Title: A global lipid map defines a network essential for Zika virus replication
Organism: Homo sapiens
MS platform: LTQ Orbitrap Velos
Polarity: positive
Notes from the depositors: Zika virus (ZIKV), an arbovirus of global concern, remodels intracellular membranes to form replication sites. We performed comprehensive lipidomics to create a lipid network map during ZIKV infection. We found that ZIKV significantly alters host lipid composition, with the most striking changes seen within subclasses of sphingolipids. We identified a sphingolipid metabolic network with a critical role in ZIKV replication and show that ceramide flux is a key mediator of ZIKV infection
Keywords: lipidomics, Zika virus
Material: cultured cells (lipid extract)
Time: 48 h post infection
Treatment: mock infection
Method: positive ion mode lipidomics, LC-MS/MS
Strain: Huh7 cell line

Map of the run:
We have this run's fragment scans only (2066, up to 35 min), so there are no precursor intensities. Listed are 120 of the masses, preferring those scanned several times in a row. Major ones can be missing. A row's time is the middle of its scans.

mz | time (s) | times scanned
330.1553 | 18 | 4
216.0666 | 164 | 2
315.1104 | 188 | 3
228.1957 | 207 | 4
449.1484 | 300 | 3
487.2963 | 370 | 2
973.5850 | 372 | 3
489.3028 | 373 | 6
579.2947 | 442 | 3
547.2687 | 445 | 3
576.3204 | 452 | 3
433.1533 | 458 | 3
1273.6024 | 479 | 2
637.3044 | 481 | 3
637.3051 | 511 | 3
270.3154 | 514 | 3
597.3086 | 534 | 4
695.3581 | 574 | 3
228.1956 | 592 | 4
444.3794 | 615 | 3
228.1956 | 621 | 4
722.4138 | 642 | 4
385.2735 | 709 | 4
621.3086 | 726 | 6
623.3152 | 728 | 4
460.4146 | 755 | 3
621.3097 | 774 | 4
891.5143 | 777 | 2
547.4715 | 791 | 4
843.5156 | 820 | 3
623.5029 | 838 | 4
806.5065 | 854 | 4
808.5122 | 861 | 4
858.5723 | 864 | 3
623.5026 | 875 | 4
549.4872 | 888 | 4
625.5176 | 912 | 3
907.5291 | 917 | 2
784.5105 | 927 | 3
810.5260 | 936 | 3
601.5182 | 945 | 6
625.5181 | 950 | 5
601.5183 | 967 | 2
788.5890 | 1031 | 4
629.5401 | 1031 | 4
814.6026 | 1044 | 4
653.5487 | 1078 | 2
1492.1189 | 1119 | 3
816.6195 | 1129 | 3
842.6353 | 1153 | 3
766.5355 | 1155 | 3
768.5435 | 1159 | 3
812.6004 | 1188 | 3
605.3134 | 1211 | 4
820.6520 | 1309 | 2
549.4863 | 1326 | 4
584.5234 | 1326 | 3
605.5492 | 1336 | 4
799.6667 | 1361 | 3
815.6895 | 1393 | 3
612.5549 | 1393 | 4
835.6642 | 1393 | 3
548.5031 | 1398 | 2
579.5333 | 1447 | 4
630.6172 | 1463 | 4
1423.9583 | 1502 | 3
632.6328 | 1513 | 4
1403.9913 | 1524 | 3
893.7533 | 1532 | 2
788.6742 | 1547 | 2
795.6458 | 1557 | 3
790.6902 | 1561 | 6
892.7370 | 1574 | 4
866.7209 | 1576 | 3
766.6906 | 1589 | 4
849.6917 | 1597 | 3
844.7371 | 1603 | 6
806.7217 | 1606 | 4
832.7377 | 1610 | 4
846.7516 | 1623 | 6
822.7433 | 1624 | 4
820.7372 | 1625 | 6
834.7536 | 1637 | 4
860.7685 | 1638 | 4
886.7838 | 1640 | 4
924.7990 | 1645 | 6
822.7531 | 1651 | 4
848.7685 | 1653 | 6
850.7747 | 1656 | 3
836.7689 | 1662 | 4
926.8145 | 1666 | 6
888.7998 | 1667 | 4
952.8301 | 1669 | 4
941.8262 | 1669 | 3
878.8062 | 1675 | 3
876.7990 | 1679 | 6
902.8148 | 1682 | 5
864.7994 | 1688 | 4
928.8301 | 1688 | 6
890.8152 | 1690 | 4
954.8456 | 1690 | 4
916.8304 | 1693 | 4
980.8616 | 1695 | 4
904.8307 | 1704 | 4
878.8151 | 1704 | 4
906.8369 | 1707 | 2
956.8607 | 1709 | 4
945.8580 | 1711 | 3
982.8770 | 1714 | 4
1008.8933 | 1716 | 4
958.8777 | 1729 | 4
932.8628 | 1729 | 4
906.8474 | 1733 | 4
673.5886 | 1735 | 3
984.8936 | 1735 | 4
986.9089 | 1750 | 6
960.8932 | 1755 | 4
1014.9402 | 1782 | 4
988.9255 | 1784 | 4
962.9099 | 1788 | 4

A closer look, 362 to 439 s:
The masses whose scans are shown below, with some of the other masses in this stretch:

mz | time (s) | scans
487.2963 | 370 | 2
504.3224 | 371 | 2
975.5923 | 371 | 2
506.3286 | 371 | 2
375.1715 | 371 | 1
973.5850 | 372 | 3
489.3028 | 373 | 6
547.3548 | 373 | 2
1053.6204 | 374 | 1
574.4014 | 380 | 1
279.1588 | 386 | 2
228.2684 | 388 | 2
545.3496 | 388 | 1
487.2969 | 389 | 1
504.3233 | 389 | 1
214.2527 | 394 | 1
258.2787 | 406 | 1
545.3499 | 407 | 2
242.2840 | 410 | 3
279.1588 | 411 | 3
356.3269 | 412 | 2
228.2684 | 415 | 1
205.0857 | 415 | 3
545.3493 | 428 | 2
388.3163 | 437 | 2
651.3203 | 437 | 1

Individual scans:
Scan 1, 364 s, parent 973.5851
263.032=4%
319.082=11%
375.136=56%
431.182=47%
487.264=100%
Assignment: Best ion formula, uncertain: C58H87O8P2+. A better scan would help confirm this. Confidence 0.82.
Peak assignments:
  375.136 C20H24O5P+
  487.264 C35H35O2+

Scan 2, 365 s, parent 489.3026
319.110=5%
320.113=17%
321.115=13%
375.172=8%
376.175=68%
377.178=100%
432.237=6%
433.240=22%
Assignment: Best ion formula, uncertain: C29H44O4P+. What was isolated is the M+2 isotope of that ion.

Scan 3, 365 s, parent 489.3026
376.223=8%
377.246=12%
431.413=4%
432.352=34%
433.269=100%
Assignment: Best ion formula, uncertain: C29H44O4P+. What was isolated is the M+2 isotope of that ion.

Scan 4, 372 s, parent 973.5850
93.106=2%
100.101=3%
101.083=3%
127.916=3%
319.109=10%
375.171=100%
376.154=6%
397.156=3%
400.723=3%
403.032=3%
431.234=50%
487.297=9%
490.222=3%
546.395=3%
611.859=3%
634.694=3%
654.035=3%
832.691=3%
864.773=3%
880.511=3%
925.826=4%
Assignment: Best ion formula, uncertain: C58H87O8P2+. Confidence 0.83.
Peak assignments:
  319.109 C17H20O4P+
  375.171 C21H28O4P+
  487.297 C29H44O4P+

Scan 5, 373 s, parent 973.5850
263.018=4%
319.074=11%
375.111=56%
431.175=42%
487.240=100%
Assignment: Best ion formula, uncertain: C58H87O8P2+. A better scan would help confirm this. Confidence 0.82.
Peak assignments:
  375.111 C16H25O6P2+

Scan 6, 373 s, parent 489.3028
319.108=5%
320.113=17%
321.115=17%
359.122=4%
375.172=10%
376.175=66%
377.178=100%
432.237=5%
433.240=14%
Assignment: Best ion formula, uncertain: C29H44O4P+. What was isolated is the M+2 isotope of that ion.

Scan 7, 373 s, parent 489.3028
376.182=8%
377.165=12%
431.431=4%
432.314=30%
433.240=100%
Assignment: Best ion formula, uncertain: C29H44O4P+. What was isolated is the M+2 isotope of that ion.

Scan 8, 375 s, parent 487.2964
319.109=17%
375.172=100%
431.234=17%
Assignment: [M+H]+ of C29H43O4P; best candidate, uncertain: CC(C)(C)c1cc2c(c(C(C)(C)C)c1)OP(=O)(O)Oc1c(cc(C(C)(C)C)cc1C(C)(C)C)C2. Confidence 0.54. Class: Organic phosphoric acids and derivatives.
Chance of each structure for C29H43O4P [M+H]+:
  CC(C)(C)c1cc2c(c(C(C)(C)C)c1)OP(=O)(O)Oc1c(cc(C(C)(C)C)cc1C(C)(C)C)C2, p=54%
  CC(C)(C)c1ccc2c(C(C)(C)C)c1Cc1c(C(C)(C)C)ccc(c1C(C)(C)C)OP(=O)(O)O2, p=4%
  COP1(=O)Oc2c(cc(C(C)(C)C)cc2C(C)(C)C)-c2cc(C(C)(C)C)cc(C(C)(C)C)c2O1, p=4%
  CC(C)(C)c1cc2c(c(C(C)(C)C)c1)Cc1c(cc(C(C)(C)C)cc1C(C)(C)C)OP(=O)(O)O2, p=4%
  something else, p=34%
Peak assignments:
  319.109 C17H20O4P+
  375.172 C21H28O4P+
  431.234 C25H36O4P+

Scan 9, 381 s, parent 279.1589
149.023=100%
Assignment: Ion C16H23O4+, likely [M+H]+ of C16H22O4; structure open. Confidence 0.86. Class: Benzene and substituted derivatives.
Peak assignments:
  149.023 C8H5O3+

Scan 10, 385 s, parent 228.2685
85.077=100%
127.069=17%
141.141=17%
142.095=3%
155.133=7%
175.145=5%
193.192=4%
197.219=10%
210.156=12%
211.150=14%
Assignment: Best ion formula, uncertain: C15H34N+. A better scan would help confirm this. Some main peaks are unassigned, so the spectrum may be mixed.

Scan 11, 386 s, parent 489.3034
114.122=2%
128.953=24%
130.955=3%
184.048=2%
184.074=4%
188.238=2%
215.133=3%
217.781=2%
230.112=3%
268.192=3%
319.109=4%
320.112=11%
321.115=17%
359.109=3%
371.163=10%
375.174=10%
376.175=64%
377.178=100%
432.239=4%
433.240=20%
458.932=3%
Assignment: Best ion formula, uncertain: C29H44O4P+. What was isolated is the M+2 isotope of that ion.

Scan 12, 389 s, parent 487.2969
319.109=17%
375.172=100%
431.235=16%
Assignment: [M+H]+ of C29H43O4P; best candidate, uncertain: CC(C)(C)c1cc2c(c(C(C)(C)C)c1)OP(=O)(O)Oc1c(cc(C(C)(C)C)cc1C(C)(C)C)C2. Confidence 0.53. Class: Organic phosphoric acids and derivatives.
Chance of each structure for C29H43O4P [M+H]+:
  CC(C)(C)c1cc2c(c(C(C)(C)C)c1)OP(=O)(O)Oc1c(cc(C(C)(C)C)cc1C(C)(C)C)C2, p=53%
  CC(C)(C)c1ccc2c(C(C)(C)C)c1Cc1c(C(C)(C)C)ccc(c1C(C)(C)C)OP(=O)(O)O2, p=4%
  COP1(=O)Oc2c(cc(C(C)(C)C)cc2C(C)(C)C)-c2cc(C(C)(C)C)cc(C(C)(C)C)c2O1, p=4%
  CC(C)(C)c1cc2c(c(C(C)(C)C)c1)Cc1c(cc(C(C)(C)C)cc1C(C)(C)C)OP(=O)(O)O2, p=4%
  something else, p=35%
Peak assignments:
  319.109 C17H20O4P+
  375.172 C21H28O4P+
  431.235 C25H36O4P+

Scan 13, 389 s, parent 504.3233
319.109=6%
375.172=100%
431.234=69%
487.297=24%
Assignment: Comes out with scan 12, and the two masses fit one molecule, C29H43O4P, as [M+H]+ there and [M+NH4]+ here. That would make the ion C29H47NO4P+.
Chance of each structure for C29H43O4P [M+NH4]+:
  CC(C)(C)c1cc2c(c(C(C)(C)C)c1)OP(=O)(O)Oc1c(cc(C(C)(C)C)cc1C(C)(C)C)C2, p=47%
  something else, p=53%
Peak assignments:
  319.109 C17H20O4P+
  375.172 C21H28O4P+
  431.234 C25H36O4P+
  487.297 C29H44O4P+

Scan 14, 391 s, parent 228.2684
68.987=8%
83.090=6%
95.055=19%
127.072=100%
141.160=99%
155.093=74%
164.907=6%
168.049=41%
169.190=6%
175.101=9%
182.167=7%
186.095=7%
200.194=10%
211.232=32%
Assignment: Best ion formula, uncertain: C15H34N+. A better scan would help confirm this. Some main peaks are unassigned, so the spectrum may be mixed.

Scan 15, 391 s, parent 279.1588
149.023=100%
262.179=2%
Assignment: Ion C16H23O4+, likely [M+H]+ of C16H22O4; structure open. Confidence 0.77. Class: Benzene and substituted derivatives.
Chance of each structure for C16H22O4 [M+H]+:
  Dibutyl phthalate, CCCCOC(=O)c1ccccc1C(=O)OCCCC, p=27%
  Diisobutyl phthalate, CC(C)COC(=O)c1ccccc1C(=O)OCC(C)C, p=7%
  Octyl hydrogen phthalate, CCCCCCCCOC(=O)c1ccccc1C(=O)O, p=6%
  something else, p=60%
Peak assignments:
  149.023 C8H5O3+

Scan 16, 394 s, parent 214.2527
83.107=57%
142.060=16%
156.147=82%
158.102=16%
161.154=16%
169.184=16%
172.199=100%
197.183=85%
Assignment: Best ion formula, uncertain: C14H32N+. Some main peaks are unassigned, so the spectrum may be mixed.

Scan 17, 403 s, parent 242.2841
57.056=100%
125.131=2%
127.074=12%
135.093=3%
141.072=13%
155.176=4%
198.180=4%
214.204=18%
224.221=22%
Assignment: Best ion formula, uncertain: C16H36N+.

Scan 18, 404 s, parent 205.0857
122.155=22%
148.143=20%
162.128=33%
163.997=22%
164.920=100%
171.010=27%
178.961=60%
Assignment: Reads as inorganic or metal-containing ion. A better scan would help confirm this. Confidence 0.78.

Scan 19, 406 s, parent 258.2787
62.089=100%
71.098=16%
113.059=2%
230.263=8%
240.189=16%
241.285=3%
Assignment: Best ion formula, uncertain: C16H36NO+. Some main peaks are unassigned, so the spectrum may be mixed.

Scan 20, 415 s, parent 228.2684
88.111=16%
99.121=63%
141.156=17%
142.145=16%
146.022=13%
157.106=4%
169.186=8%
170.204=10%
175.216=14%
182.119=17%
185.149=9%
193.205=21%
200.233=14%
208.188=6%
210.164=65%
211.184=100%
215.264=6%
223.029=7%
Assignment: Best ion formula, uncertain: C15H34N+. A better scan would help confirm this. Some main peaks are unassigned, so the spectrum may be mixed.

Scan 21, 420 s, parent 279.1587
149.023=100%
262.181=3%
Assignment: Ion C16H23O4+, likely [M+H]+ of C16H22O4; structure open. Confidence 0.77. Class: Benzene and substituted derivatives.
Chance of each structure for C16H22O4 [M+H]+:
  Dibutyl phthalate, CCCCOC(=O)c1ccccc1C(=O)OCCCC, p=27%
  Diisobutyl phthalate, CC(C)COC(=O)c1ccccc1C(=O)OCC(C)C, p=7%
  Octyl hydrogen phthalate, CCCCCCCCOC(=O)c1ccccc1C(=O)O, p=6%
  something else, p=60%
Peak assignments:
  149.023 C8H5O3+

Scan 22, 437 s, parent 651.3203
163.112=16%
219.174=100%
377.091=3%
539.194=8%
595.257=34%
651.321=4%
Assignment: Losses from the precursor: C4H8 to 595.257. Formula candidates: C30H51O15+, score 0.86. The first would be C30H50O15 as [M+H]+. If C30H51O15+: fragment formulas: 595.257 C26H43O15+, 539.194 C22H35O15+, 219.174 C15H23O+, 163.112 C11H15O+. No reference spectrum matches.

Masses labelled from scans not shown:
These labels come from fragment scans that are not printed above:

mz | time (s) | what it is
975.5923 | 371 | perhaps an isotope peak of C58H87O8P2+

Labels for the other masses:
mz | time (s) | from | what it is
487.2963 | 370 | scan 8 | tentatively CC(C)(C)c1cc2c(c(C(C)(C)C)c1)OP(=O)(O)Oc1c(cc(C(C)(C)C)cc1C(C)(C)C)C2, C29H43O4P [M+H]+, usually a lab contaminant
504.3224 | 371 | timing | probably [M+NH4]+ of the molecule that gives 487.2963 (C29H43O4P), usually a lab contaminant
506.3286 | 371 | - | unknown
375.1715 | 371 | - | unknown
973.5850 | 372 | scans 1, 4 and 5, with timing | probably [2M+H]+ of the molecule that gives 487.2963 (C29H43O4P), usually a lab contaminant
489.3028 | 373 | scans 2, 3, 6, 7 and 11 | perhaps an isotope peak of C29H44O4P+
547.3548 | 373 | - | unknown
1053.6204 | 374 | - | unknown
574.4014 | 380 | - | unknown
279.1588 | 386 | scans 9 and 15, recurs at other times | probably C16H22O4 [M+H]+ (perhaps background, or a peak's tail)
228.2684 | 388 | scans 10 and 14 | tentatively C15H34N+ (the spectrum may be mixed)
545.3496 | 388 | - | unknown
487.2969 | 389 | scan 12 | tentatively CC(C)(C)c1cc2c(c(C(C)(C)C)c1)OP(=O)(O)Oc1c(cc(C(C)(C)C)cc1C(C)(C)C)C2, C29H43O4P [M+H]+, usually a lab contaminant
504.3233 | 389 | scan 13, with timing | probably [M+NH4]+ of the molecule that gives 487.2969 (C29H43O4P), usually a lab contaminant
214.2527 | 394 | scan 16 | tentatively C14H32N+ (the spectrum may be mixed)
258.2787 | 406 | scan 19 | tentatively C16H36NO+ (the spectrum may be mixed)
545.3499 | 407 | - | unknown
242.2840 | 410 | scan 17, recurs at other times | tentatively C16H36N+ (perhaps background, or a peak's tail)
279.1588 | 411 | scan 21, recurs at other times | probably C16H22O4 [M+H]+ (perhaps background, or a peak's tail)
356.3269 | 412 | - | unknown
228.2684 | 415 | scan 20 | tentatively C15H34N+ (the spectrum may be mixed)
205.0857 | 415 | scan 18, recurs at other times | probably an inorganic or metal-containing ion (perhaps background, or a peak's tail)
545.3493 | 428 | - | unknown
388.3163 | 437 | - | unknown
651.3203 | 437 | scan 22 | unknown

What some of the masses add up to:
- At 370 s, 3 masses probably come from one molecule, tentatively CC(C)(C)c1cc2c(c(C(C)(C)C)c1)OP(=O)(O)Oc1c(cc(C(C)(C)C)cc1C(C)(C)C)C2 (C29H43O4P), usually a lab contaminant: 487.2963 [M+H]+, 504.3224 [M+NH4]+ and 973.5850 [2M+H]+.
- At 389 s, 2 masses probably come from one molecule, tentatively CC(C)(C)c1cc2c(c(C(C)(C)C)c1)OP(=O)(O)Oc1c(cc(C(C)(C)C)cc1C(C)(C)C)C2 (C29H43O4P), usually a lab contaminant: 487.2969 [M+H]+ and 504.3233 [M+NH4]+.